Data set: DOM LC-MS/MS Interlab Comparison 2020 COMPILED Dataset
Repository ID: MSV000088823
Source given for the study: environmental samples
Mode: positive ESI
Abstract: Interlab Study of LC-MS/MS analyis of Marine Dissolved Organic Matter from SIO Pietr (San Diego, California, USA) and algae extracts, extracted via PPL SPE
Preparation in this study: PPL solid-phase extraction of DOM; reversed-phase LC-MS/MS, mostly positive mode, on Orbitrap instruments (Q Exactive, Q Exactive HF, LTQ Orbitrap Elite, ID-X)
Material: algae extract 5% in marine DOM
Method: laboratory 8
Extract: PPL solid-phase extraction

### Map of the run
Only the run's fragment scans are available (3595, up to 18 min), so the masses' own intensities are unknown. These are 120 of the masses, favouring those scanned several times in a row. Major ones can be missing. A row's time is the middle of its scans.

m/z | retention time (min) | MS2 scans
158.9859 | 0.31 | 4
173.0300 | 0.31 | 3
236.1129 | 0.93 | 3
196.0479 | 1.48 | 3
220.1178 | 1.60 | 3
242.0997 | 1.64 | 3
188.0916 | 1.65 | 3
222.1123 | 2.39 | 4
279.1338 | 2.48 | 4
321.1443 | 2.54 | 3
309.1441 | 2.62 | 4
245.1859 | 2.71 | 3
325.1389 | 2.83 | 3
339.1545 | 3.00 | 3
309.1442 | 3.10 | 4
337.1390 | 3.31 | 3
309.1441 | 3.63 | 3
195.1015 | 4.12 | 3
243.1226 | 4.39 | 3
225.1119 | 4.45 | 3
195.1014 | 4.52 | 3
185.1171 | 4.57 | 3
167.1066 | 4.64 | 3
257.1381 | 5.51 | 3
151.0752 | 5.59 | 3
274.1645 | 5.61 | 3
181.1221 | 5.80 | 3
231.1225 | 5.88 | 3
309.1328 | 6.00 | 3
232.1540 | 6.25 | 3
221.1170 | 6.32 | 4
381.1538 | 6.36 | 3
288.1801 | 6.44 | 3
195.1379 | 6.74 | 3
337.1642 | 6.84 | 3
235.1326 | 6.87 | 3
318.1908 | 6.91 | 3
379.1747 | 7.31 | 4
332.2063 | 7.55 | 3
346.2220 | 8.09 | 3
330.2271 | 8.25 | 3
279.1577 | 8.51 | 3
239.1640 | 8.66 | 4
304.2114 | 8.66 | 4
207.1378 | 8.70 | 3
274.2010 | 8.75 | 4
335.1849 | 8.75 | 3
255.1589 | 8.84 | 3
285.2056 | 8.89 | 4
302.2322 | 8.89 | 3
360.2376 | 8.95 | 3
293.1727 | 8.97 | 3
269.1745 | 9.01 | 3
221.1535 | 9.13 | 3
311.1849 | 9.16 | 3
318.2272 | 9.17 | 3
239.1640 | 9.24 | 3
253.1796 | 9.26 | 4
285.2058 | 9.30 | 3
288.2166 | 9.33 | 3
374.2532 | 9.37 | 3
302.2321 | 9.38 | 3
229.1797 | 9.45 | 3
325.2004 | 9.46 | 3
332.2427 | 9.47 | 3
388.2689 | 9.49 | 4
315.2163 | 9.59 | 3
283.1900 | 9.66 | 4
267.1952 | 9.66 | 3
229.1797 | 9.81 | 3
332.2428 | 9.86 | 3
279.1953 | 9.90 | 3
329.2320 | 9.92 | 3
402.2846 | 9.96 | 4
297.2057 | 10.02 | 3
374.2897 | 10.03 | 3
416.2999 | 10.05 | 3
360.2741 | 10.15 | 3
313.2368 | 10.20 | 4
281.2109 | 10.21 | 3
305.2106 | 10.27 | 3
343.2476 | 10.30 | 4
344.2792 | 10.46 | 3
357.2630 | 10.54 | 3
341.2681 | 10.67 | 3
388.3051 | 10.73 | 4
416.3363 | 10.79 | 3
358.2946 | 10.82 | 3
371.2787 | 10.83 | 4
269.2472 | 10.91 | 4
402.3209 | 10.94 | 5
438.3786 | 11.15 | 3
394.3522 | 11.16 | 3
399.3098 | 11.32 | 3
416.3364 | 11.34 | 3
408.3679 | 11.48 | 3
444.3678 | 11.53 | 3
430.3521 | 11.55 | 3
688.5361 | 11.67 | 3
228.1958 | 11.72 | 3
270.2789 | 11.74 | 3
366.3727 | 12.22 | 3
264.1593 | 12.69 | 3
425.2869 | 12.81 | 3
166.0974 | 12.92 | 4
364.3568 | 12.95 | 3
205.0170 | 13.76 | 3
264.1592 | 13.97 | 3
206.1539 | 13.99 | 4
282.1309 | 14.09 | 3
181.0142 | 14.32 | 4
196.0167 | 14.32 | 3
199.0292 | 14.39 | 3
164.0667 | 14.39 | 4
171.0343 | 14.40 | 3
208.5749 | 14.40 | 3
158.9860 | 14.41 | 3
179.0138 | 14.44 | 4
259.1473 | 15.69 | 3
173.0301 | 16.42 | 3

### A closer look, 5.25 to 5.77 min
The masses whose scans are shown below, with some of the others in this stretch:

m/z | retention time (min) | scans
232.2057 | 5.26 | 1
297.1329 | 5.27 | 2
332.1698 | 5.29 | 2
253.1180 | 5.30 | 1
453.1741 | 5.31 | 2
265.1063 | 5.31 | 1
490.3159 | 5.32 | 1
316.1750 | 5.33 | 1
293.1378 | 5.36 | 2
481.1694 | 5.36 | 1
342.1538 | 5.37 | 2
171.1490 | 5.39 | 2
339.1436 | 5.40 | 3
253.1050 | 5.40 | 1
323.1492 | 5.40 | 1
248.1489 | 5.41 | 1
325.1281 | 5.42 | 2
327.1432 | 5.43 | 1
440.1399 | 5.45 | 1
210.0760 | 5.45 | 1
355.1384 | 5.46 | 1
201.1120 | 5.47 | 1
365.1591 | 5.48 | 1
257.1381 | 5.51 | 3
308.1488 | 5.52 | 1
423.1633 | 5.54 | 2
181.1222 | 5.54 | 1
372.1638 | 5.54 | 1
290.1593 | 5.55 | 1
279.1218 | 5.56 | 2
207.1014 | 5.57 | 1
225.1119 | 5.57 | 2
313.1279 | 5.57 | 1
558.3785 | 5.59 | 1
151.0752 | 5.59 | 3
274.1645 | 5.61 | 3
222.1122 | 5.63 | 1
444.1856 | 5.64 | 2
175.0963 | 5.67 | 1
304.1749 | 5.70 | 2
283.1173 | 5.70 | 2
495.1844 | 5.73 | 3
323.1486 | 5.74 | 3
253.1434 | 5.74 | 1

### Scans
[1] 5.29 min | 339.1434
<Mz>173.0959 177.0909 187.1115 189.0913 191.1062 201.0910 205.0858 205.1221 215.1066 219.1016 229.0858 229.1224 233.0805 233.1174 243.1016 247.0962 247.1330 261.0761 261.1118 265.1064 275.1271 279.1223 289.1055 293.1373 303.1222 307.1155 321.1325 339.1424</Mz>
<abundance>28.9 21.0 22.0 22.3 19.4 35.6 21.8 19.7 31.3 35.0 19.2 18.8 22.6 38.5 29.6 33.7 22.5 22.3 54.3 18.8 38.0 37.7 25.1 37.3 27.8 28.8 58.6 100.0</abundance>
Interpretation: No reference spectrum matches. No confident formula. Precursor loses 2 H2O to 303.1222, C2H4O2 to 279.1223, CH2O2 + H2O to 275.1271, C6H10O5 to 177.0909. Fragments with one fitting formula: 173.0959 C12H13O+.

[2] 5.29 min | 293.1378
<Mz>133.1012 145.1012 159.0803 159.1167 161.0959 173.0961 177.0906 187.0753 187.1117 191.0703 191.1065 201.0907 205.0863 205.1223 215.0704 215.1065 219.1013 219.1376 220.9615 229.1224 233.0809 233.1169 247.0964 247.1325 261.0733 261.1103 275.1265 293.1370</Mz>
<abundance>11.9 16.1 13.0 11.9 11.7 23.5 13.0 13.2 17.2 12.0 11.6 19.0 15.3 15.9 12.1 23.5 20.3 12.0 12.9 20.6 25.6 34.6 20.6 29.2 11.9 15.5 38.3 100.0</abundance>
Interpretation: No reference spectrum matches. No confident formula. Precursor loses CH2O2 to 247.1325, C2H6O to 247.0964, C2H4O2 to 233.1169, CH2O2 + H2O to 229.1224. Fragments with one fitting formula: 161.0959 C11H13O+, 159.1167 C12H15+, 159.0803 C11H11O+, 145.1012 C11H13+, 133.1012 C10H13+.

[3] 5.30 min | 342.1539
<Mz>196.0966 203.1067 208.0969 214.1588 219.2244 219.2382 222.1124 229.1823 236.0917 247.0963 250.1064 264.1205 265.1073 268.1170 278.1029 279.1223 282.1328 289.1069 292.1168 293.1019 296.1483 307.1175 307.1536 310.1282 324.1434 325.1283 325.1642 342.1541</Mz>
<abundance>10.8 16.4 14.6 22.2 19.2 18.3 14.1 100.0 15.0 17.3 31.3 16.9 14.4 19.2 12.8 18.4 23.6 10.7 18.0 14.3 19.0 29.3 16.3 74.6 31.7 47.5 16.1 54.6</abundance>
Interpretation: Best ion formula, uncertain: C16H24NO7+. Estimated probability 0.56.
Peaks: 342.1541 C16H24NO7+ (precursor) | 325.1283 C16H21O7+ loss of NH3 | 310.1282 C15H20NO6+ loss of CH4O | 307.1175 C16H19O6+ loss of H2O + NH3 | 293.1019 C15H17O6+ | 289.1069 C16H17O5+ loss of 2 H2O + NH3 | 279.1223 C15H19O5+ loss of CH5NO2 | 278.1029 C14H16NO5+ | 265.1073 C14H17O5+ loss of C2H7NO2 | 247.0963 C14H15O4+ | 236.0917 C12H14NO4+ | 222.1124 C12H16NO3+ | 208.0969 C11H14NO3+ | 203.1067 C13H15O2+ | 196.0966 C10H14NO3+

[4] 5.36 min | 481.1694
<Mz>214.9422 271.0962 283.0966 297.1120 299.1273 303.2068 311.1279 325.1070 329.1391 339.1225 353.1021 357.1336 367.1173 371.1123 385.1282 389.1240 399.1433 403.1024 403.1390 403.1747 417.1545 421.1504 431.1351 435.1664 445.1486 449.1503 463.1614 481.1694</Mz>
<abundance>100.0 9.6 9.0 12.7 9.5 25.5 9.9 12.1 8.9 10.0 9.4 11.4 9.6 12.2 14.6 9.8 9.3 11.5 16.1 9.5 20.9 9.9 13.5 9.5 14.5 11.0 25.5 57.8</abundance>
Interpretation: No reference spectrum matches. No confident formula. Precursor loses 2 H2O to 445.1486, CH2O2 + H2O to 417.1545.

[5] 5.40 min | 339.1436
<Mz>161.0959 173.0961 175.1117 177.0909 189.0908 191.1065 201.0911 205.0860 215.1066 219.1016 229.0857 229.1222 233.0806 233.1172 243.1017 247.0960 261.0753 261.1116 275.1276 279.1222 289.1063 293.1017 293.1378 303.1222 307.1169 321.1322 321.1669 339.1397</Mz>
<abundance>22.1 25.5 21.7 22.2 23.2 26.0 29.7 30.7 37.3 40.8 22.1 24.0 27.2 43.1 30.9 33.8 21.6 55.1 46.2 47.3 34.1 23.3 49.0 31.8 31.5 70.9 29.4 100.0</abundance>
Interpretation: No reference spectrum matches. No confident formula. Precursor loses C2H6O to 293.1017, C2H4O2 to 279.1222, CH2O2 + H2O to 275.1276, C6H10O5 to 177.0909.

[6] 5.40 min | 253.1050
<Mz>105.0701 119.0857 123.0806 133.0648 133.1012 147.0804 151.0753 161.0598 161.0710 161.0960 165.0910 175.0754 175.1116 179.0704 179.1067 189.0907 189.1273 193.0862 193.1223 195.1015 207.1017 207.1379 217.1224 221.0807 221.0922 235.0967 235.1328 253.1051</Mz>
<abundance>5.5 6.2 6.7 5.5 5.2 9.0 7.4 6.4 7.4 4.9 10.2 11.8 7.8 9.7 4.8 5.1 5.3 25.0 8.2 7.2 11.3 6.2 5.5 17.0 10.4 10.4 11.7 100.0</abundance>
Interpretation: Best ion formula, uncertain: C11H18NaO5+. This ion alone may not settle the call. Estimated probability 0.88.
Peaks: 253.1051 C11H18NaO5+ (precursor) | 195.1015 C11H15O3+ | 193.0862 C11H13O3+ | 179.1067 C11H15O2+ | 179.0704 C10H11O3+ | 175.0754 C11H11O2+ | 165.0910 C10H13O2+ | 161.0960 C11H13O+ | 161.0598 C10H9O2+ | 151.0753 C9H11O2+ | 147.0804 C10H11O+ | 133.1012 C10H13+ | 133.0648 C9H9O+ | 123.0806 C8H11O+ | 119.0857 C9H11+ | 105.0701 C8H9+

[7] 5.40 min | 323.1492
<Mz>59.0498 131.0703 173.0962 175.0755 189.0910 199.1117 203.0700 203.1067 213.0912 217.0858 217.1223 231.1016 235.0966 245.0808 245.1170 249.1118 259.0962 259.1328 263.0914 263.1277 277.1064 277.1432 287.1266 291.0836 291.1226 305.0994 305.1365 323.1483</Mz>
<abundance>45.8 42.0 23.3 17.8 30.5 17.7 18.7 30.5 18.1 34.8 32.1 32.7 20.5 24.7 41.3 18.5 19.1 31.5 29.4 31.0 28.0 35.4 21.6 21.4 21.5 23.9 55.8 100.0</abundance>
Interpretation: C17H23O6+; most likely C17H22O6 as [M+H]+. No structure assigned. Estimated probability 0.84.
Peaks: 323.1483 C17H23O6+ (precursor) | 291.1226 C16H19O5+ loss of CH4O | 277.1432 C16H21O4+ loss of CH2O2 | 263.1277 C15H19O4+ loss of C2H4O2 | 263.0914 C14H15O5+ loss of C3H8O | 259.1328 C16H19O3+ loss of CH2O2 + H2O | 259.0962 C15H15O4+ | 249.1118 C14H17O4+ loss of C3H6O2 | 245.1170 C15H17O3+ loss of C2H6O3 | 245.0808 C14H13O4+ | 235.0966 C13H15O4+ loss of C4H8O2 | 231.1016 C14H15O3+ loss of C3H8O3 | 217.1223 C14H17O2+ | 217.0858 C13H13O3+ | 213.0912 C14H13O2+ | 203.1067 C13H15O2+ | 203.0700 C12H11O3+ | 199.1117 C14H15O+ | 189.0910 C12H13O2+ | 175.0755 C11H11O2+ | 173.0962 C12H13O+ | 131.0703 C6H11O3+ | 59.0498 C3H7O+

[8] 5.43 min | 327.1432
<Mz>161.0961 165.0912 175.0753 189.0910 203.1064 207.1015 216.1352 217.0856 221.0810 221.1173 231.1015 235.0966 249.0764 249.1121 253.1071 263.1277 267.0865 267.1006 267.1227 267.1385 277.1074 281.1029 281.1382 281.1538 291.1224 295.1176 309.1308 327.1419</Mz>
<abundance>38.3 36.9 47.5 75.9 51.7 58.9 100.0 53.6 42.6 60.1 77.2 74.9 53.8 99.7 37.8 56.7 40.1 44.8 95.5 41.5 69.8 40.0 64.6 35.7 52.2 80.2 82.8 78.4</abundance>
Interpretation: C16H23O7+; most likely C16H22O7 as [M+H]+. No structure assigned. Estimated probability 0.83.
Peaks: 327.1419 C16H23O7+ (precursor) | 295.1176 C15H19O6+ loss of CH4O | 291.1224 C16H19O5+ loss of 2 H2O | 281.1382 C15H21O5+ loss of CH2O2 | 281.1029 C14H17O6+ loss of C2H6O | 277.1074 C15H17O5+ | 267.1227 C14H19O5+ loss of C2H4O2 | 267.0865 C13H15O6+ loss of C3H8O | 263.1277 C15H19O4+ loss of CH2O2 + H2O | 253.1071 C13H17O5+ loss of C3H6O2 | 249.1121 C14H17O4+ loss of C2H6O3 | 249.0764 C13H13O5+ | 235.0966 C13H15O4+ loss of C3H8O3 | 231.1015 C14H15O3+ | 221.1173 C13H17O3+ | 221.0810 C12H13O4+ | 217.0856 C13H13O3+ | 207.1015 C12H15O3+ | 203.1064 C13H15O2+ | 189.0910 C12H13O2+ | 175.0753 C11H11O2+ | 165.0912 C10H13O2+ | 161.0961 C11H13O+

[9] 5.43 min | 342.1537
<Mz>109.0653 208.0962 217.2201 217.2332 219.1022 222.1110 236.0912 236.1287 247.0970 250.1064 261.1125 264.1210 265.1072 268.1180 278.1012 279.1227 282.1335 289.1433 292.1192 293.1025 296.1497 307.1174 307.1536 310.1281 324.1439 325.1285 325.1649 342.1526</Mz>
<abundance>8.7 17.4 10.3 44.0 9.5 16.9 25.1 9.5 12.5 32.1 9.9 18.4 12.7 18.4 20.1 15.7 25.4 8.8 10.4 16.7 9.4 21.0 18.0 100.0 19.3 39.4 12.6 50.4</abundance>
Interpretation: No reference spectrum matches. No confident formula. Precursor loses NH3 to 325.1285, CH4O to 310.1281, H2O + NH3 to 307.1174, C2H4O2 to 282.1335. Fragments with one fitting formula: 109.0653 C7H9O+.

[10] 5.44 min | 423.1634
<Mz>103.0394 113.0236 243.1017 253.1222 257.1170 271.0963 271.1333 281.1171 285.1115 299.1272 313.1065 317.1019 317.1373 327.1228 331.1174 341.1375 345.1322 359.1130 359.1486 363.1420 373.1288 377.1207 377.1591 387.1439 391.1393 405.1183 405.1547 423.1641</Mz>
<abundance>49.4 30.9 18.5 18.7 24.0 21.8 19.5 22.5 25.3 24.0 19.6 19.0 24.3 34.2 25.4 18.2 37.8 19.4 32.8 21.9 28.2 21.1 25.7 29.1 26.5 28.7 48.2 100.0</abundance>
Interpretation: C21H27O9+; most likely C21H26O9 as [M+H]+. No structure assigned. Estimated probability 0.86.
Peaks: 423.1641 C21H27O9+ (precursor) | 405.1547 C21H25O8+ loss of H2O | 391.1393 C20H23O8+ loss of CH4O | 387.1439 C21H23O7+ loss of 2 H2O | 377.1591 C20H25O7+ loss of CH2O2 | 373.1288 C20H21O7+ | 359.1486 C20H23O6+ loss of CH2O2 + H2O | 359.1130 C19H19O7+ | 331.1174 C18H19O6+ loss of C3H8O3 | 327.1228 C19H19O5+ | 317.1019 C17H17O6+ | 281.1171 C18H17O3+ | 271.1333 C17H19O3+ | 271.0963 C16H15O4+ | 257.1170 C16H17O3+ | 253.1222 C17H17O2+ | 243.1017 C15H15O3+ | 113.0236 C5H5O3+ | 103.0394 C4H7O3+

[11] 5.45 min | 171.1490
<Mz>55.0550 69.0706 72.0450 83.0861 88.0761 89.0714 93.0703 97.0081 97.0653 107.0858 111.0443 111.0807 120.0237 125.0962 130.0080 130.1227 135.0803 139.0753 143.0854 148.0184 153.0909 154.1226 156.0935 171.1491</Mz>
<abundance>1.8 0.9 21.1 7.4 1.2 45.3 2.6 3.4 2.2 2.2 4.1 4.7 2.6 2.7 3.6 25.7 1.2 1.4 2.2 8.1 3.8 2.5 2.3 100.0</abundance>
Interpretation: Composition C9H19N2O+; not identified further. A better scan would help confirm this. Estimated probability 0.98.
Peaks: 171.1491 C9H19N2O+ (precursor) | 154.1226 C9H16NO+ loss of NH3 | 130.1227 C7H16NO+ loss of C2H3N | 125.0962 C8H13O+ loss of CH6N2 | 111.0807 C7H11O+ loss of C2H8N2 | 107.0858 C8H11+ | 97.0653 C6H9O+ loss of C3H10N2 | 93.0703 C7H9+ | 89.0714 C3H9N2O+ loss of C6H10 | 83.0861 C6H11+ loss of C3H8N2O | 72.0450 C3H6NO+ loss of C6H13N

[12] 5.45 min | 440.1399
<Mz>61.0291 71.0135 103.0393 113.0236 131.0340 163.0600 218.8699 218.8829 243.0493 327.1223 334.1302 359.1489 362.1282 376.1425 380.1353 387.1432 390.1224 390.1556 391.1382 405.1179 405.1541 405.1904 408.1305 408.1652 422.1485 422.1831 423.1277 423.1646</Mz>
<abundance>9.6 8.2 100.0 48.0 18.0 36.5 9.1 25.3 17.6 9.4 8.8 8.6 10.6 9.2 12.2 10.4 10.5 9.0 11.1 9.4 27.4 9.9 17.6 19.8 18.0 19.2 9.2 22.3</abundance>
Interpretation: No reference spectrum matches. No confident formula. Fragments with one fitting formula: 131.0340 C5H7O4+, 113.0236 C5H5O3+, 103.0393 C4H7O3+.

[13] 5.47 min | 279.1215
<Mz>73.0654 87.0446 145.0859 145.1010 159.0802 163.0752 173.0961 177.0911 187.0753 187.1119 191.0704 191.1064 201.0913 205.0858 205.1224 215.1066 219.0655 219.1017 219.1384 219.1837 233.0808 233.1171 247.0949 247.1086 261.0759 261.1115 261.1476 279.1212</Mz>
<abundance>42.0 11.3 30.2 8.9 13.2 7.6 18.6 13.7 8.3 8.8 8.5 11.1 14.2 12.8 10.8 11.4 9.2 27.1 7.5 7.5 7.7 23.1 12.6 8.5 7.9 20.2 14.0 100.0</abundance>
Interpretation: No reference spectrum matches. No confident formula. Precursor loses H2O to 261.1115, CH4O to 247.0949, CH2O2 to 233.1171, C2H4O2 to 219.1017. Fragments with one fitting formula: 173.0961 C12H13O+, 145.1010 C11H13+, 145.0859 C7H13O3+, 87.0446 C4H7O2+.

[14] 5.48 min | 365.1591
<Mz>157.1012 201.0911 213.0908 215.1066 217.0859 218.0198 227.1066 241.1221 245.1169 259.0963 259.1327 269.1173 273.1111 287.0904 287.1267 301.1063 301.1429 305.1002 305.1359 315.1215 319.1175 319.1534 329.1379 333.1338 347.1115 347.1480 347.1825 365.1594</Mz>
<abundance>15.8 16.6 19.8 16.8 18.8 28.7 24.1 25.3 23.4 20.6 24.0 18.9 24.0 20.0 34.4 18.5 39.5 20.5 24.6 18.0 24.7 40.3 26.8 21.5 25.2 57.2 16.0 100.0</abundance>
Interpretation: C19H25O7+; most likely C19H24O7 as [M+H]+. No structure assigned.

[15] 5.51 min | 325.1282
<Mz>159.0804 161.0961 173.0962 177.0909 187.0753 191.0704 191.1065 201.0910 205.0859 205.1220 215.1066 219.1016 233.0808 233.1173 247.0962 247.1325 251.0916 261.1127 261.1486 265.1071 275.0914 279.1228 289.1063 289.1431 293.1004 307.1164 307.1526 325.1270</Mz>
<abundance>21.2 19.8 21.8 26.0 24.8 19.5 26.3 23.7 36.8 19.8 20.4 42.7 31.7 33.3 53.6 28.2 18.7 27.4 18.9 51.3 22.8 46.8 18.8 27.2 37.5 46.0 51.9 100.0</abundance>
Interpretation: C16H21O7+; most likely C16H20O7 as [M+H]+. No structure assigned. Estimated probability 0.86.
Peaks: 325.1270 C16H21O7+ (precursor) | 279.1228 C15H19O5+ loss of CH2O2 | 275.0914 C15H15O5+ | 265.1071 C14H17O5+ loss of C2H4O2 | 261.1127 C15H17O4+ loss of CH2O2 + H2O | 251.0916 C13H15O5+ loss of C3H6O2 | 247.1325 C15H19O3+ loss of CH2O4 | 247.0962 C14H15O4+ loss of C2H6O3 | 233.1173 C14H17O3+ loss of C2H4O4 | 233.0808 C13H13O4+ loss of C3H8O3 | 219.1016 C13H15O3+ | 215.1066 C14H15O2+ | 205.1220 C13H17O2+ | 205.0859 C12H13O3+ | 201.0910 C13H13O2+ | 191.1065 C12H15O2+ | 191.0704 C11H11O3+ | 187.0753 C12H11O2+ | 177.0909 C11H13O2+ | 173.0962 C12H13O+ | 161.0961 C11H13O+ | 159.0804 C11H11O+

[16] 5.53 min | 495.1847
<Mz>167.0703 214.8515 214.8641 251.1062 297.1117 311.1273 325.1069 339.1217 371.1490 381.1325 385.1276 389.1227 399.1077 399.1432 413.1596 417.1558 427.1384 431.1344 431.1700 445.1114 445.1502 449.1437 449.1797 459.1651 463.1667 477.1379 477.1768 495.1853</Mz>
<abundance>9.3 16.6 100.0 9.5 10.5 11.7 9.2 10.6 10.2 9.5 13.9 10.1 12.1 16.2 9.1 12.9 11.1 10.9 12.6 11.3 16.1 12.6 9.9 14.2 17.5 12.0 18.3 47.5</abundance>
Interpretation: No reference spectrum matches. No confident formula. Precursor loses 2 H2O to 459.1651, C2H6O to 449.1437, CH2O2 + H2O to 431.1700.

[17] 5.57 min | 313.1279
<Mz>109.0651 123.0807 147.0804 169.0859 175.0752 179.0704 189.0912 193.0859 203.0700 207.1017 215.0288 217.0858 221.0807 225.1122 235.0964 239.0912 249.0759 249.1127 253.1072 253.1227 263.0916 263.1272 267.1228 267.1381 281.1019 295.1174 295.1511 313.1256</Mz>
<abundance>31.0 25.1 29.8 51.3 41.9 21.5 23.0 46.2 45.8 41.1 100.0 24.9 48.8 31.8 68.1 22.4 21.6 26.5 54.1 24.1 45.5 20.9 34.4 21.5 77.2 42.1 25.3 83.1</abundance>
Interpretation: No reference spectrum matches. No confident formula. Precursor loses H2O to 295.1174, CH4O to 281.1019, CH2O2 to 267.1228, C2H4O2 to 253.1072. Fragments with one fitting formula: 147.0804 C10H11O+, 123.0807 C8H11O+, 109.0651 C7H9O+.

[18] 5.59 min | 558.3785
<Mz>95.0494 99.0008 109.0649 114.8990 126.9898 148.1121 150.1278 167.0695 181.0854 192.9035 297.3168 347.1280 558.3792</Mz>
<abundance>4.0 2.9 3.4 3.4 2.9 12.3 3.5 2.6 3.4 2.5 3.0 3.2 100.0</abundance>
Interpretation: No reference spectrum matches. No confident formula. Fragments with one fitting formula: 150.1278 C10H16N+, 148.1121 C10H14N+, 109.0649 C7H9O+, 95.0494 C6H7O+.

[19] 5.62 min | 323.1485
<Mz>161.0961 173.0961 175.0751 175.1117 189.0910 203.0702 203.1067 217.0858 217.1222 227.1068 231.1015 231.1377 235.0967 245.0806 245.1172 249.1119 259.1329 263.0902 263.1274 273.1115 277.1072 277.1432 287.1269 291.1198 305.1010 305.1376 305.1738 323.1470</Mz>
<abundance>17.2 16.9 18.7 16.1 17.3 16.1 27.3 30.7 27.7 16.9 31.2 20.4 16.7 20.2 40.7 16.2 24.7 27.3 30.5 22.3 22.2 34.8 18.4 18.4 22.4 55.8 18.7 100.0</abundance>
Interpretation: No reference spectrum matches. No confident formula. Precursor loses CH2O2 to 277.1432, C2H6O to 277.1072, C2H4O2 to 263.1274, CH2O2 + H2O to 259.1329. Fragments with one fitting formula: 173.0961 C12H13O+, 161.0961 C11H13O+.

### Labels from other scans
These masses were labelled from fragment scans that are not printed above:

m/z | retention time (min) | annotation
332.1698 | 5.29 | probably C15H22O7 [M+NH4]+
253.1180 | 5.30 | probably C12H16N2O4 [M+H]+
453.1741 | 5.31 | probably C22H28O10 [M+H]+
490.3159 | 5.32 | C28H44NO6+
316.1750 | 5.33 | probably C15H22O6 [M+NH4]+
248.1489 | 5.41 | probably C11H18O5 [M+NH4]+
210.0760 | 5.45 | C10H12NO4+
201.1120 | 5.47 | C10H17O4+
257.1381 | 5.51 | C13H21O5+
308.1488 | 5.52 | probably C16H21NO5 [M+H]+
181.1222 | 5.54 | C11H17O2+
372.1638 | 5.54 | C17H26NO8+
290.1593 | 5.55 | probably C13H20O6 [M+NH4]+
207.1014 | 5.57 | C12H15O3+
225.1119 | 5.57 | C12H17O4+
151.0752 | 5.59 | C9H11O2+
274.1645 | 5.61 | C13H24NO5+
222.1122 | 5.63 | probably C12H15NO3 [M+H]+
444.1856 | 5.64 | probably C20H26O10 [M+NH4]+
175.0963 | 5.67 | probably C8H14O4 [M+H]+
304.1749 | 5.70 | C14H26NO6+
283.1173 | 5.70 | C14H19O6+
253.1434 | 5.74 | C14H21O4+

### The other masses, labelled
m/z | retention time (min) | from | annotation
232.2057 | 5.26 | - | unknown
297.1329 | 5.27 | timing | probably [M+H-H2O]+ of the molecule that gives 332.1698 (C15H22O7)
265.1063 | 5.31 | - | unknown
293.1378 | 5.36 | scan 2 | unknown
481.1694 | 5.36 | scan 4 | unknown
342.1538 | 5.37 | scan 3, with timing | probably [M+NH4]+ of the molecule that gives 325.1281 (C16H20O7)
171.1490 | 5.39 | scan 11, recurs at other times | probably C9H19N2O+ (perhaps background, or a peak's tail)
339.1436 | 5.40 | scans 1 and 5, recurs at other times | unknown (perhaps background, or a peak's tail)
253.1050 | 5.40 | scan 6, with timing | probably [M+Na]+ of the molecule that gives 248.1489 (C11H18O5)
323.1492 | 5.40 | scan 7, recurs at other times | probably C17H22O6 [M+H]+ (perhaps background, or a peak's tail)
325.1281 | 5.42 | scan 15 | probably C16H20O7 [M+H]+
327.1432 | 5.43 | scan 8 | probably C16H22O7 [M+H]+
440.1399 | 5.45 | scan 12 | unknown
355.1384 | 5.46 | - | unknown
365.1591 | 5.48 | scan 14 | probably C19H24O7 [M+H]+
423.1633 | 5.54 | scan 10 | probably C21H26O9 [M+H]+
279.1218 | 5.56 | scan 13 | unknown
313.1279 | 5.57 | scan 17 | unknown
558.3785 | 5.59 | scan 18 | unknown
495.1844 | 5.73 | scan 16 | unknown
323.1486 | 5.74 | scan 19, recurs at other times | unknown (perhaps background, or a peak's tail)

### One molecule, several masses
- At 5.29 min, 2 masses probably come from one molecule, C15H22O7: 332.1698 [M+NH4]+ and 297.1329 [M+H-H2O]+.
- At 5.41 min, 2 masses probably come from one molecule, C11H18O5: 248.1489 [M+NH4]+ and 253.1050 [M+Na]+.
- At 5.42 min, 2 masses probably come from one molecule, C16H20O7: 325.1281 [M+H]+ and 342.1538 [M+NH4]+.